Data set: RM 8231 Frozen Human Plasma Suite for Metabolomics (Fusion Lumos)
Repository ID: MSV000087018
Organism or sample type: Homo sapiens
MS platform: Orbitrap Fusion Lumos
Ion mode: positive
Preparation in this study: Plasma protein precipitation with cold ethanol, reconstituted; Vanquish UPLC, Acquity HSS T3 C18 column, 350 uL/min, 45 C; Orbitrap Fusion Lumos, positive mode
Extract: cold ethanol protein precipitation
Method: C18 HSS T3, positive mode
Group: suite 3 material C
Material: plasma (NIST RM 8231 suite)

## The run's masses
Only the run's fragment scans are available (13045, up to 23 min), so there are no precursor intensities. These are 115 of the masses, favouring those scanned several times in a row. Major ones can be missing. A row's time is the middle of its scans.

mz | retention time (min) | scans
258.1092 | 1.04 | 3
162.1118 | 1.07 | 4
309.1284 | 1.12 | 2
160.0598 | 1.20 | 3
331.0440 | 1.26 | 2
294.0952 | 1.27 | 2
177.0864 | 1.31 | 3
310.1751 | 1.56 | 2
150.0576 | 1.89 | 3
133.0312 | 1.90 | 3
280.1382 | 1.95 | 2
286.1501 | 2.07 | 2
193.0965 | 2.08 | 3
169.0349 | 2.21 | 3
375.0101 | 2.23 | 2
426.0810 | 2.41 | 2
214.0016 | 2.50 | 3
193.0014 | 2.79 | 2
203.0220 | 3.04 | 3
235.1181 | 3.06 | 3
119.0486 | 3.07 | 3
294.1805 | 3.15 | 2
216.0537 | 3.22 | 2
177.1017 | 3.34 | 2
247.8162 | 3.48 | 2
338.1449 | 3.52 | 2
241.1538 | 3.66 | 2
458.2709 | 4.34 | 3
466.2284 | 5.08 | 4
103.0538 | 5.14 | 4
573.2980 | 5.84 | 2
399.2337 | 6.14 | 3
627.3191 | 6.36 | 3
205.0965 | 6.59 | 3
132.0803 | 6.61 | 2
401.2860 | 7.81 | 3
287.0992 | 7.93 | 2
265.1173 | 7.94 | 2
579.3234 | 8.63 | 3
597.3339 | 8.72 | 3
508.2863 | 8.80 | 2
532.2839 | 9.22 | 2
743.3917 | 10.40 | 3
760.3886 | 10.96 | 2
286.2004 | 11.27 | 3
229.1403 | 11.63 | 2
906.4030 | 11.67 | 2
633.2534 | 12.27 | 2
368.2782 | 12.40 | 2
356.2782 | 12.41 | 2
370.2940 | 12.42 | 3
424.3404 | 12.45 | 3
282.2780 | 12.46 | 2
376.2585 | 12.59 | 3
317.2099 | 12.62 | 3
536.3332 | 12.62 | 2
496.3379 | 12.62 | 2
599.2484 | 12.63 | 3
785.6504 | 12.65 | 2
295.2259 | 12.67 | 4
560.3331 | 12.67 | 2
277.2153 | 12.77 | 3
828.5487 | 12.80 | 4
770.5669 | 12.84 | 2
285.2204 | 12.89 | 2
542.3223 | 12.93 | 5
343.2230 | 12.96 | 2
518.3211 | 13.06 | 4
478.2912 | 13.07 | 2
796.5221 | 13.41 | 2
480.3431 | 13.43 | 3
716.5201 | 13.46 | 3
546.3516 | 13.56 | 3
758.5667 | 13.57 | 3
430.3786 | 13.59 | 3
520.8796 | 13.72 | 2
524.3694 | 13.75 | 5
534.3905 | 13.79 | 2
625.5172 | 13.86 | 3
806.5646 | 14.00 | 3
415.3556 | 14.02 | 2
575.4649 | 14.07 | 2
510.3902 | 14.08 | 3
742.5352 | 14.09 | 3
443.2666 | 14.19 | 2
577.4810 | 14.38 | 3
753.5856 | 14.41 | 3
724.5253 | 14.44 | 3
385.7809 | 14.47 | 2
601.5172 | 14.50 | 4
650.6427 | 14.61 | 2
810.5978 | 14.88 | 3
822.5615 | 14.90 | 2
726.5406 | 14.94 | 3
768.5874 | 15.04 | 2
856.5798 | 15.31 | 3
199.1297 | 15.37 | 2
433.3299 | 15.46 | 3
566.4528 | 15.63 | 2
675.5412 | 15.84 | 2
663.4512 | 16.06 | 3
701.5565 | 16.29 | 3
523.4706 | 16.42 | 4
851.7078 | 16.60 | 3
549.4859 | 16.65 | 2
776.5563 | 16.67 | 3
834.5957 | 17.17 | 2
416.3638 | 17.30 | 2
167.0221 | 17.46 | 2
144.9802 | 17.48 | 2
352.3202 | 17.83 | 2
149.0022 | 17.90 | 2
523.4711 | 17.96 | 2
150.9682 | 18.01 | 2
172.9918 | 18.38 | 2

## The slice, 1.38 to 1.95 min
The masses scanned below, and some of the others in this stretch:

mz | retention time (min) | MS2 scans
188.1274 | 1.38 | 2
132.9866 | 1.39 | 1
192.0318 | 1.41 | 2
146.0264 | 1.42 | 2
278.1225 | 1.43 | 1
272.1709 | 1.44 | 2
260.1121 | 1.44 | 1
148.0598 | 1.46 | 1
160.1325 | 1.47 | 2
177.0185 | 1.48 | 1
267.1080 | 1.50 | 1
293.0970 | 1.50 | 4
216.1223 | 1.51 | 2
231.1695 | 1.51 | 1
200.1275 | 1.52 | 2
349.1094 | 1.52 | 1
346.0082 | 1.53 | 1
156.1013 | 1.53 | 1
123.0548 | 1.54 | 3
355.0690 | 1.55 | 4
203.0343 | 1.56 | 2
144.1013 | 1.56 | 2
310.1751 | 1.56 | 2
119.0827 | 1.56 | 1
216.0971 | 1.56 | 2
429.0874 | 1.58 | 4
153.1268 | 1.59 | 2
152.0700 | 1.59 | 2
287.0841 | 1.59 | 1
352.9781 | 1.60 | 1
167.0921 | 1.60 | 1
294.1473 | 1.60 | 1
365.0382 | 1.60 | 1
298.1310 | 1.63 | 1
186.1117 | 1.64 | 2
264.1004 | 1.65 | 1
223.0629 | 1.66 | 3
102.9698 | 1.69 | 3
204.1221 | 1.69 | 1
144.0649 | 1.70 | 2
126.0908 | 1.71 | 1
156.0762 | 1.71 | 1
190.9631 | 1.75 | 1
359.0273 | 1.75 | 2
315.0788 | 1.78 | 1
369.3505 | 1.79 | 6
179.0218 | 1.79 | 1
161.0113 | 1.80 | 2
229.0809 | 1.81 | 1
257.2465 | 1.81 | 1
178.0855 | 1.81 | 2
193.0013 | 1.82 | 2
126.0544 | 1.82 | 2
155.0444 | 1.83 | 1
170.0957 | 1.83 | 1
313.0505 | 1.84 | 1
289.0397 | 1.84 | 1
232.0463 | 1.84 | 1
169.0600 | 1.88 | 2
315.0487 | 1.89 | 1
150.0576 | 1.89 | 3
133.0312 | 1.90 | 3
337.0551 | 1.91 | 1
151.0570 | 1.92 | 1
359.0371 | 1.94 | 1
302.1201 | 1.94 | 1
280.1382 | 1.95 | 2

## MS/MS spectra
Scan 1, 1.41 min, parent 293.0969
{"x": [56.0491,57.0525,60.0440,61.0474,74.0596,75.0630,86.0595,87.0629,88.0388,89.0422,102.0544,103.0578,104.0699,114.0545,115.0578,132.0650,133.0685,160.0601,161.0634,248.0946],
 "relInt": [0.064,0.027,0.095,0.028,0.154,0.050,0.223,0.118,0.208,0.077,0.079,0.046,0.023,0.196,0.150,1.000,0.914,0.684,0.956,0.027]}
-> Likely EDTA, O=C(O)CN(CCN(CC(=O)O)CC(=O)O)CC(=O)O (C10H16N2O8, [M+H]+). Estimated probability 0.90. Likely class: Carboxylic acids and derivatives.
Peak assignments:
56.0491 C3H6N+
60.0440 C2H6NO+
74.0596 C3H8NO+
86.0595 C4H8NO+
88.0388 C3H6NO2+
102.0544 C4H8NO2+
114.0545 C5H8NO2+
132.0650 C5H10NO3+
160.0601 C6H10NO4+ (*CCN(CC(=O)O)CC(=O)O)
Possible structures for C10H16N2O8 [M+H]+ (probability):
EDTA, O=C(O)CN(CCN(CC(=O)O)CC(=O)O)CC(=O)O 90%
not listed 10%

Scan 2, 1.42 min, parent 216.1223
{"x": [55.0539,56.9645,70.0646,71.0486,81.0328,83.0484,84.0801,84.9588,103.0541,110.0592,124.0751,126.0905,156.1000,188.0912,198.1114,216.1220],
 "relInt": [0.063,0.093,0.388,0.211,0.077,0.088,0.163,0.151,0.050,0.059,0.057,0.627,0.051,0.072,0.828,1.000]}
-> Ion C10H18NO4+, likely [M+H]+ of C10H17NO4; structure open. Estimated probability 0.74.
Peak assignments:
55.0539 C4H7+
70.0646 C4H8N+
71.0486 C4H7O+
81.0328 C5H5O+
83.0484 C5H7O+
84.0801 C5H10N+
103.0541 C8H7+
110.0592 C6H8NO+
124.0751 C7H10NO+
126.0905 C7H12NO+
156.1000 C8H14NO2+
188.0912 C8H14NO4+
198.1114 C10H16NO3+
216.1220 C10H18NO4+ precursor

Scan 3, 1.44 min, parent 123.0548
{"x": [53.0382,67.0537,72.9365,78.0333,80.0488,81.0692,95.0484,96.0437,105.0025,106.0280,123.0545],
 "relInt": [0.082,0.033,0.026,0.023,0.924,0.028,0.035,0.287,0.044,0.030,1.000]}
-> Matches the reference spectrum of Nicotinamide. Formula C6H6N2O, ion [M+H]+, structure NC(=O)c1cccnc1.
Peak assignments:
53.0382 C4H5+
78.0333 C5H4N+
80.0488 C5H6N+
96.0437 C5H6NO+
106.0280 C6H4NO+
123.0545 C6H7N2O+ precursor

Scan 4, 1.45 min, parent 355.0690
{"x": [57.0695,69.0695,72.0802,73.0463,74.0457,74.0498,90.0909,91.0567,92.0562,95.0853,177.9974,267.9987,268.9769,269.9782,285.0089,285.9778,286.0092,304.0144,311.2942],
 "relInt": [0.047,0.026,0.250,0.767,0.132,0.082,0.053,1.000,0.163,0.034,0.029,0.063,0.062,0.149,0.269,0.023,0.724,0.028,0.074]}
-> Likely siloxane background ion. A better scan would help confirm this. Estimated probability 0.93.

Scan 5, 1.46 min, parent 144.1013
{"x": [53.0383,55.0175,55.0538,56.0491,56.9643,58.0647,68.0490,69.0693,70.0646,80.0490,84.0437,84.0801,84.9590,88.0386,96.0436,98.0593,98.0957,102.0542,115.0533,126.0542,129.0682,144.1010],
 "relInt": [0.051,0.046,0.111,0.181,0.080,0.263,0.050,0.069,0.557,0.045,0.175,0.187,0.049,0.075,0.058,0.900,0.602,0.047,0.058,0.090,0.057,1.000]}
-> Composition C7H14NO2+; not identified further. Estimated probability 0.99.
Peak assignments:
53.0383 C4H5+
55.0175 C3H3O+
55.0538 C4H7+
56.0491 C3H6N+
58.0647 C3H8N+
68.0490 C4H6N+
69.0693 C5H9+
70.0646 C4H8N+
80.0490 C5H6N+
84.0437 C4H6NO+
84.0801 C5H10N+
88.0386 C3H6NO2+
96.0436 C5H6NO+
98.0593 C5H8NO+
98.0957 C6H12N+
102.0542 C4H8NO2+
144.1010 C7H14NO2+ precursor

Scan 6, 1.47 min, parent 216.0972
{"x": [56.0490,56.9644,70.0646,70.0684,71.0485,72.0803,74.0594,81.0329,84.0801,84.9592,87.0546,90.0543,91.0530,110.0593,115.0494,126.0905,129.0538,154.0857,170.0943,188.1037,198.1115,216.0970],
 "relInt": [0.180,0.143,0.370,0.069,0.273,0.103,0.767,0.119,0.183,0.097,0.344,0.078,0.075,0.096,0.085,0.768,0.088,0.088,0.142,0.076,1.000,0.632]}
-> Composition C8H14N3O4+; not identified further. Estimated probability 0.99.
Peak assignments:
56.0490 C3H6N+
70.0646 C4H8N+
71.0485 C4H7O+
72.0803 C4H10N+
74.0594 C3H8NO+
81.0329 C5H5O+
84.0801 C5H10N+
87.0546 C3H7N2O+
90.0543 C3H8NO2+
91.0530 C7H7+
110.0593 C6H8NO+
115.0494 C4H7N2O2+
126.0905 C7H12NO+
129.0538 C6H9O3+
216.0970 C8H14N3O4+ precursor

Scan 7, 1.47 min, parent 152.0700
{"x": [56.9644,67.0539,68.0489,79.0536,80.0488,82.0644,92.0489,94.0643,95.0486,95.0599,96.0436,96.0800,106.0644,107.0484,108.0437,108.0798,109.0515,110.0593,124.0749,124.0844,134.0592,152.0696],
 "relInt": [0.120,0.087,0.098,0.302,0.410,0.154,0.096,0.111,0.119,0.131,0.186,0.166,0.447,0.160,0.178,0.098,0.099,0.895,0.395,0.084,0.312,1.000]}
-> Composition C8H10NO2+; not identified further. Estimated probability 1.00.
Peak assignments:
67.0539 C5H7+
68.0489 C4H6N+
79.0536 C6H7+
80.0488 C5H6N+
82.0644 C5H8N+
92.0489 C6H6N+
94.0643 C6H8N+
95.0486 C6H7O+
96.0436 C5H6NO+
96.0800 C6H10N+
106.0644 C7H8N+
107.0484 C7H7O+
108.0437 C6H6NO+
108.0798 C7H10N+
109.0515 C6H7NO+•
110.0593 C6H8NO+
124.0749 C7H10NO+
134.0592 C8H8NO+
152.0696 C8H10NO2+ precursor

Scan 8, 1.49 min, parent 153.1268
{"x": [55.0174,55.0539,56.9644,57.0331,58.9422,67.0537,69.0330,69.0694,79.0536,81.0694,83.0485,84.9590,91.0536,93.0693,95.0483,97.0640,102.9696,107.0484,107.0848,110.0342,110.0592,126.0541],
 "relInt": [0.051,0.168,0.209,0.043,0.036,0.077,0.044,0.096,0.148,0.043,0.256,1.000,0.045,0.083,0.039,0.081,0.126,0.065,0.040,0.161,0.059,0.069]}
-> Ion C10H17O+, likely [M+H]+ of C10H16O; structure open. Much of the strong signal is not assigned to this ion.

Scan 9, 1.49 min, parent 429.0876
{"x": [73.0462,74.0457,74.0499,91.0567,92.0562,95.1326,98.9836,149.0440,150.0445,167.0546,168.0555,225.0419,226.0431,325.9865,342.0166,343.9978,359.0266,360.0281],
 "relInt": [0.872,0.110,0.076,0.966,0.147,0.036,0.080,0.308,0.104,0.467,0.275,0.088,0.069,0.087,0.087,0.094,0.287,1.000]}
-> Likely siloxane background ion. A better scan would help confirm this. Estimated probability 0.93.

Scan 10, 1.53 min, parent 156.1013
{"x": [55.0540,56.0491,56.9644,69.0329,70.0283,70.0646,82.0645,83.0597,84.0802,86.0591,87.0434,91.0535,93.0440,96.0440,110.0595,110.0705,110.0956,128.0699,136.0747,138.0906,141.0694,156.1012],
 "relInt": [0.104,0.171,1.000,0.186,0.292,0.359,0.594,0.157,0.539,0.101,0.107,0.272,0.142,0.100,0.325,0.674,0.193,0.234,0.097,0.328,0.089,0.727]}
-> Composition C8H14NO2+; not identified further. Estimated probability 0.99.
Peak assignments:
55.0540 C4H7+
56.0491 C3H6N+
69.0329 C4H5O+
70.0283 C3H4NO+
70.0646 C4H8N+
82.0645 C5H8N+
84.0802 C5H10N+
86.0591 C4H8NO+
87.0434 C4H7O2+
91.0535 C7H7+
96.0440 C5H6NO+
110.0595 C6H8NO+
110.0956 C7H12N+
128.0699 C6H10NO2+
138.0906 C8H12NO+
156.1012 C8H14NO2+ precursor

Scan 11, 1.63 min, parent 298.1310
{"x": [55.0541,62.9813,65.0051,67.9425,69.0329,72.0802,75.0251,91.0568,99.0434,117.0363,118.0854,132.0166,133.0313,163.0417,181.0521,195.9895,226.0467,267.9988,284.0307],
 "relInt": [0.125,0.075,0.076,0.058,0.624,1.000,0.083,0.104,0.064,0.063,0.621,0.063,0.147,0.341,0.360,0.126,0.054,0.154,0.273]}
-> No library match. Tentative formulas, best first: C11H24NO6S+ 0.85. The first would be C11H23NO6S as [M+H]+. If C11H24NO6S+: fragment formulas: 181.0521 C6H13O4S+, 163.0417 C6H11O3S+, 133.0313 C5H9O2S+, 118.0854 C5H12NO2+, 117.0363 C5H9OS+, 99.0434 C5H7O2+, 91.0568 C4H11S+, 75.0251 C3H7S+, 72.0802 C4H10N+, 69.0329 C4H5O+, 65.0051 CH5OS+, 55.0541 C4H7+.

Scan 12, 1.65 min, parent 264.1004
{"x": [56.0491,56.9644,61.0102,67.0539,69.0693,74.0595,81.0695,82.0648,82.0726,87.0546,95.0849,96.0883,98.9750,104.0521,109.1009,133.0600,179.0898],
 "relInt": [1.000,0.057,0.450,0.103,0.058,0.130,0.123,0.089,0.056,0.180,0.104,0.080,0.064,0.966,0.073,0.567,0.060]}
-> Ion C9H18N3O4S+, likely [M+H]+ of C9H17N3O4S; structure open. Estimated probability 0.88. Likely class: Carboxylic acids and derivatives.
Peak assignments:
56.0491 C3H6N+
61.0102 C2H5S+
67.0539 C5H7+
69.0693 C5H9+
74.0595 C3H8NO+
81.0695 C6H9+
82.0648 C5H8N+
87.0546 C3H7N2O+
95.0849 C7H11+
98.9750 H3O4S+
104.0521 C4H10NS+
109.1009 C8H13+
133.0600 C4H9N2O3+
Possible structures for C9H17N3O4S [M+H]+ (probability):
methionylasparagine, CSCCC(N)C(=O)NC(CC(N)=O)C(=O)O 19%
Met-Gly-Gly, CSCCC(N)C(=O)NCC(=O)NCC(=O)O 4%
not listed 77%

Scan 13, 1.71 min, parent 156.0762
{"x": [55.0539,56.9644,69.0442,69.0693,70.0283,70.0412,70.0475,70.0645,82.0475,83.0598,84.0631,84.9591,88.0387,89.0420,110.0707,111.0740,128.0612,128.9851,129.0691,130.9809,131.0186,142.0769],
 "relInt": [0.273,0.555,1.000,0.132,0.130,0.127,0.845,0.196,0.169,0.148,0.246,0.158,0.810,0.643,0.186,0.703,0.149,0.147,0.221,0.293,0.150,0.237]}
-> Ion C6H10N3O2+, likely [M+H]+ of C6H9N3O2; structure open. Much of the strong signal is not assigned to this ion.

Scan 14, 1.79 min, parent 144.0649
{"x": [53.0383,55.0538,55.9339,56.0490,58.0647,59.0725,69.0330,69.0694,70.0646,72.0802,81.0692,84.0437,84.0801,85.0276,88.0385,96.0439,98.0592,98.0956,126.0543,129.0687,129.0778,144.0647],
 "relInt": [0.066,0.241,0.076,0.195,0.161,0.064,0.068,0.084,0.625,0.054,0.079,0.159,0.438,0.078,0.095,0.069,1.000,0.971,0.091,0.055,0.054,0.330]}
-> Composition C6H10NO3+; not identified further. Estimated probability 0.95.
Peak assignments:
53.0383 C4H5+
55.0538 C4H7+
56.0490 C3H6N+
58.0647 C3H8N+
69.0330 C4H5O+
69.0694 C5H9+
70.0646 C4H8N+
72.0802 C4H10N+
84.0437 C4H6NO+
85.0276 C4H5O2+
88.0385 C3H6NO2+
96.0439 C5H6NO+
98.0592 C5H8NO+
126.0543 C6H8NO2+
144.0647 C6H10NO3+ precursor

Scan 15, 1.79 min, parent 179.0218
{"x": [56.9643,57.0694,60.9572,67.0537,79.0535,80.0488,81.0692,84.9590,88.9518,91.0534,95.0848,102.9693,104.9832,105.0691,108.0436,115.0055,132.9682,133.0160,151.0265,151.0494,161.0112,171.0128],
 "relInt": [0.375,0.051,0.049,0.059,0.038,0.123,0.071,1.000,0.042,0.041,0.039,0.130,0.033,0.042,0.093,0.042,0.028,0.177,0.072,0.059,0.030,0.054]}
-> Reads as calcium adduct ion (CaC4H11O5+). Estimated probability 0.89.

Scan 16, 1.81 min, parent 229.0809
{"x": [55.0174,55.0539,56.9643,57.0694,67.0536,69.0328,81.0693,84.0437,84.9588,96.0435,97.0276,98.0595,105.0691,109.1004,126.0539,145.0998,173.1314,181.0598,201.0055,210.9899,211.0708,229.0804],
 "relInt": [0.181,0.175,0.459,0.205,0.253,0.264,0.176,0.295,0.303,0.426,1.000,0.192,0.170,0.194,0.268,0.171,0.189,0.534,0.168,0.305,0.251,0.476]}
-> [M+H-H2O]+ of C9H14N2O6; probably 5,6-Dihydrouridine, O=C1CCN(C2OC(CO)C(O)C2O)C(=O)N1 or a near isomer. Estimated probability 0.76.
Peak assignments:
55.0174 C3H3O+
55.0539 C4H7+
57.0694 C4H9+
67.0536 C5H7+
69.0328 C4H5O+
81.0693 C6H9+
84.0437 C4H6NO+
96.0435 C5H6NO+
97.0276 C5H5O2+
98.0595 C5H8NO+
105.0691 C8H9+
109.1004 C8H13+
126.0539 C6H8NO2+
181.0598 C8H9N2O3+
211.0708 C9H11N2O4+
229.0804 C9H13N2O5+ precursor
Possible structures (probability):
5,6-Dihydrouridine, O=C1CCN(C2OC(CO)C(O)C2O)C(=O)N1 as [M+H-H2O]+ 45%
O=C1CCN2C(=N1)OC1C(O)C(CO)OC12 as [M+H]+ 10%
not listed 45%

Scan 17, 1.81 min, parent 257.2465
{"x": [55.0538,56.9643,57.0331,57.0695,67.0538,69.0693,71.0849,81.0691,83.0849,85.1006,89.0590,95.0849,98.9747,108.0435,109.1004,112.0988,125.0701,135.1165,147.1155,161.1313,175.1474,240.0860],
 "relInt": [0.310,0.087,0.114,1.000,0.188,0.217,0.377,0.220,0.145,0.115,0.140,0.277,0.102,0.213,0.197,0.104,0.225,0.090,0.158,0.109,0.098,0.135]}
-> Composition C16H33O2+; not identified further. Estimated probability 1.00.
Peak assignments:
55.0538 C4H7+
57.0331 C3H5O+
57.0695 C4H9+
67.0538 C5H7+
69.0693 C5H9+
71.0849 C5H11+
81.0691 C6H9+
83.0849 C6H11+
85.1006 C6H13+
95.0849 C7H11+
109.1004 C8H13+
135.1165 C10H15+
Possible structures for C16H32O2 [M+H]+ (probability):
Palmitic acid, CCCCCCCCCCCCCCCC(=O)O 7%
not listed 93%

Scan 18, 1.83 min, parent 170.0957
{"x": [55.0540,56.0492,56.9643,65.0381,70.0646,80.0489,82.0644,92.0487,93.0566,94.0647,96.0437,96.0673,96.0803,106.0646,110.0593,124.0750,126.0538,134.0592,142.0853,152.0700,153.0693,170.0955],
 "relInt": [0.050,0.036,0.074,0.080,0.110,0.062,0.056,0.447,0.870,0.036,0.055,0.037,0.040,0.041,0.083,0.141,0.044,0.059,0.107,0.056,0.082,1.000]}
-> Composition C12H12N+; not identified further. Estimated probability 1.00. Likely class: Benzene and substituted derivatives.
Peak assignments:
55.0540 C4H7+
56.0492 C3H6N+
65.0381 C5H5+
70.0646 C4H8N+
80.0489 C5H6N+
82.0644 C5H8N+
92.0487 C6H6N+
93.0566 C6H7N+•
94.0647 C6H8N+
106.0646 C7H8N+
153.0693 C12H9+
170.0955 C12H12N+ precursor

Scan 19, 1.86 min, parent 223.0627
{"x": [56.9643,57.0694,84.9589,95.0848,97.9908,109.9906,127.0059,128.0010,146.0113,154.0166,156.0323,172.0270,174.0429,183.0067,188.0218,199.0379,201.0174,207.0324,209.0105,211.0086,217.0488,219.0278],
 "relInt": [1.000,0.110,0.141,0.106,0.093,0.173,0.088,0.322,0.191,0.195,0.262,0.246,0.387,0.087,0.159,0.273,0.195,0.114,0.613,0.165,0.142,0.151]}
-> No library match. Formula: undetermined. Fragments with one fitting formula: 95.0848 C7H11+, 57.0694 C4H9+.

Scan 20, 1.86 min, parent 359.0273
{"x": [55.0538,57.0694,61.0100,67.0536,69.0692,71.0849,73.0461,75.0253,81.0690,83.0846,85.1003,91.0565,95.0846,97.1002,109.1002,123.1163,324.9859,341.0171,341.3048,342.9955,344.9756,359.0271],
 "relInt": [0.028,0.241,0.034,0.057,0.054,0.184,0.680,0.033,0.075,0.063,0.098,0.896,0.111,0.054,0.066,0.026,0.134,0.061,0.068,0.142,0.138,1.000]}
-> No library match. Formula: undetermined. Fragments with one fitting formula: 109.1002 C8H13+, 97.1002 C7H13+, 95.0846 C7H11+, 85.1003 C6H13+, 83.0846 C6H11+, 81.0690 C6H9+, 71.0849 C5H11+, 69.0692 C5H9+, 67.0536 C5H7+, 57.0694 C4H9+.

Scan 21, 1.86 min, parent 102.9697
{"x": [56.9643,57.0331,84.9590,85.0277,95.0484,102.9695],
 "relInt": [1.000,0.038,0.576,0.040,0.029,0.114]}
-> Reads as calcium adduct ion (CaCH3O3+). Estimated probability 0.91.

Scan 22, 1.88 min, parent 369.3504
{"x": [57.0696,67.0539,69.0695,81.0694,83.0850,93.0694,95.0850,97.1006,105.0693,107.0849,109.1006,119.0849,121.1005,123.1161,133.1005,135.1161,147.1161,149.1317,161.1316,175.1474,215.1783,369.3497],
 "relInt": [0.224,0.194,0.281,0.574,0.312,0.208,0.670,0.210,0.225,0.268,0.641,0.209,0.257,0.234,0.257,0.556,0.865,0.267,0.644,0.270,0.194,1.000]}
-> Composition C27H45+; not identified further. Estimated probability 1.00. Likely class: Steroids and steroid derivatives.
Peak assignments:
57.0696 C4H9+
67.0539 C5H7+
69.0695 C5H9+
81.0694 C6H9+
83.0850 C6H11+
93.0694 C7H9+
95.0850 C7H11+
97.1006 C7H13+
105.0693 C8H9+
107.0849 C8H11+
109.1006 C8H13+
119.0849 C9H11+
121.1005 C9H13+
123.1161 C9H15+
133.1005 C10H13+
135.1161 C10H15+
147.1161 C11H15+
149.1317 C11H17+
161.1316 C12H17+
175.1474 C13H19+
215.1783 C16H23+
369.3497 C27H45+ precursor

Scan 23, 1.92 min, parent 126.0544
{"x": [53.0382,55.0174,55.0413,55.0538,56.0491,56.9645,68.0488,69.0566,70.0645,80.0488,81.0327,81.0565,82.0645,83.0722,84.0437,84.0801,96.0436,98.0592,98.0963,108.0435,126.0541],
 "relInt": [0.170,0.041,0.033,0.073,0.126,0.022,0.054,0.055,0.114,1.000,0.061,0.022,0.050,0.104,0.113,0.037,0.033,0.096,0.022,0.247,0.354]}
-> Composition C6H8NO2+; not identified further. Estimated probability 1.00.
Peak assignments:
53.0382 C4H5+
55.0174 C3H3O+
55.0538 C4H7+
56.0491 C3H6N+
68.0488 C4H6N+
70.0645 C4H8N+
80.0488 C5H6N+
81.0327 C5H5O+
82.0645 C5H8N+
84.0437 C4H6NO+
98.0592 C5H8NO+
108.0435 C6H6NO+
126.0541 C6H8NO2+ precursor

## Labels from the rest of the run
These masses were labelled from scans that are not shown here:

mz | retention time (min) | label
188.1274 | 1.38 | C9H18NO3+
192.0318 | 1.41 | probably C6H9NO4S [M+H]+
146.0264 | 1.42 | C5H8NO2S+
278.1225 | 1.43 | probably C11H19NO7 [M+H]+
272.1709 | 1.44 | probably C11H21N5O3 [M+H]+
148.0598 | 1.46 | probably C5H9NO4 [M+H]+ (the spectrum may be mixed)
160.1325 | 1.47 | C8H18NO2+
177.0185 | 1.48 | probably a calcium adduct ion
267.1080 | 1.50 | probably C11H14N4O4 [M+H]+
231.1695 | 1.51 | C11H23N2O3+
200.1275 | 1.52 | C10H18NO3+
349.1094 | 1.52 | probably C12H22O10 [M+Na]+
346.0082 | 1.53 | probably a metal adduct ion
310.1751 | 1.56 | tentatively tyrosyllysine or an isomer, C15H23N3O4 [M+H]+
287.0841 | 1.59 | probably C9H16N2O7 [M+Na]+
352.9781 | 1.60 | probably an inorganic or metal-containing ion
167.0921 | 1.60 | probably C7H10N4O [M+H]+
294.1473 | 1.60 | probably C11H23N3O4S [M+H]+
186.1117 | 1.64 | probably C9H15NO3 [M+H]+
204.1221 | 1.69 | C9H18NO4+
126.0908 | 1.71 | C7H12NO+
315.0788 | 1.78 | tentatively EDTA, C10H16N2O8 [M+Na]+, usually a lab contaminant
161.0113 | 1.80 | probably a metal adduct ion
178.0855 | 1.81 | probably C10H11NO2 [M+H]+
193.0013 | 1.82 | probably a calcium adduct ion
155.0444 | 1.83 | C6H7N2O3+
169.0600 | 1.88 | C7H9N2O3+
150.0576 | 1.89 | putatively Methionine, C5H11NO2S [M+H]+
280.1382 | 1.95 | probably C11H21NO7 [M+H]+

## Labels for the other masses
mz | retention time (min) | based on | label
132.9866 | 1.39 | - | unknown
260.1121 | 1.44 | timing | probably [M+H-H2O]+ of the molecule that gives 278.1225 (C11H19NO7)
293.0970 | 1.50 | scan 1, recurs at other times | likely EDTA, C10H16N2O8 [M+H]+, usually a lab contaminant (perhaps background, or a peak's tail)
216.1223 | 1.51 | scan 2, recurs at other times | probably C10H17NO4 [M+H]+ (perhaps background, or a peak's tail)
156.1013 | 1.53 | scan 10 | C8H14NO2+
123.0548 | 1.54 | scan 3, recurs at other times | putatively Nicotinamide, C6H6N2O [M+H]+ (perhaps background, or a peak's tail)
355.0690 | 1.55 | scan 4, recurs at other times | probably a siloxane background ion (perhaps background, or a peak's tail)
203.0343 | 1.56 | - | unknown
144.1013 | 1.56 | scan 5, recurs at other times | C7H14NO2+ (perhaps background, or a peak's tail)
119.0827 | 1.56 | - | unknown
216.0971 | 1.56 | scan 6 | C8H14N3O4+
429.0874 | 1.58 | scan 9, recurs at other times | probably a siloxane background ion (perhaps background, or a peak's tail)
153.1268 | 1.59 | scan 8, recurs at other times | probably C10H16O [M+H]+ (the spectrum may be mixed) (perhaps background, or a peak's tail)
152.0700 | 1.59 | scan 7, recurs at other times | C8H10NO2+ (perhaps background, or a peak's tail)
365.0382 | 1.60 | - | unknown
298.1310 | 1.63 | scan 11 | unknown
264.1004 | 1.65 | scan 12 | probably C9H17N3O4S [M+H]+
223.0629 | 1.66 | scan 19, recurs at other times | unknown (perhaps background, or a peak's tail)
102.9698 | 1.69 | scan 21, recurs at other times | probably a calcium adduct ion (perhaps background, or a peak's tail)
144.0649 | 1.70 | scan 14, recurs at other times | C6H10NO3+ (perhaps background, or a peak's tail)
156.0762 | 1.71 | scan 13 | probably C6H9N3O2 [M+H]+ (the spectrum may be mixed)
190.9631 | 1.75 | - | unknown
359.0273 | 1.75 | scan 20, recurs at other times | unknown (perhaps background, or a peak's tail)
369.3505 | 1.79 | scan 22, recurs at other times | C27H45+ (perhaps background, or a peak's tail)
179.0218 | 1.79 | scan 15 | probably a calcium adduct ion
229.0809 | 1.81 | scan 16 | likely 5,6-Dihydrouridine or an isomer, C9H14N2O6 [M+H-H2O]+
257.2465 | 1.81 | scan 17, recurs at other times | C16H33O2+ (perhaps background, or a peak's tail)
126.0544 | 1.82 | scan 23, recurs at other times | C6H8NO2+ (perhaps background, or a peak's tail)
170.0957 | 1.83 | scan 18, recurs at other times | C12H12N+ (perhaps background, or a peak's tail)
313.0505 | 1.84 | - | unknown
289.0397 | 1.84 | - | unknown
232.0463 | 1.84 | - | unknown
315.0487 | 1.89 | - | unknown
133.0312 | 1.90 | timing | probably [M+H-NH3]+ of the molecule that gives 150.0576 (putatively Methionine)
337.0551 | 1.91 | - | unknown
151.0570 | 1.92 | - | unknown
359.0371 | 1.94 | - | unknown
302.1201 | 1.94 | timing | probably [M+Na]+ of the molecule that gives 280.1382 (C11H21NO7)

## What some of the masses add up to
- At 1.43 min, 2 masses probably come from one molecule, C11H19NO7: 278.1225 [M+H]+ and 260.1121 [M+H-H2O]+.
- At 1.89 min, 2 masses probably come from one molecule, putatively Methionine (C5H11NO2S): 150.0576 [M+H]+ and 133.0312 [M+H-NH3]+.
- At 1.95 min, 2 masses probably come from one molecule, C11H21NO7: 280.1382 [M+H]+ and 302.1201 [M+Na]+.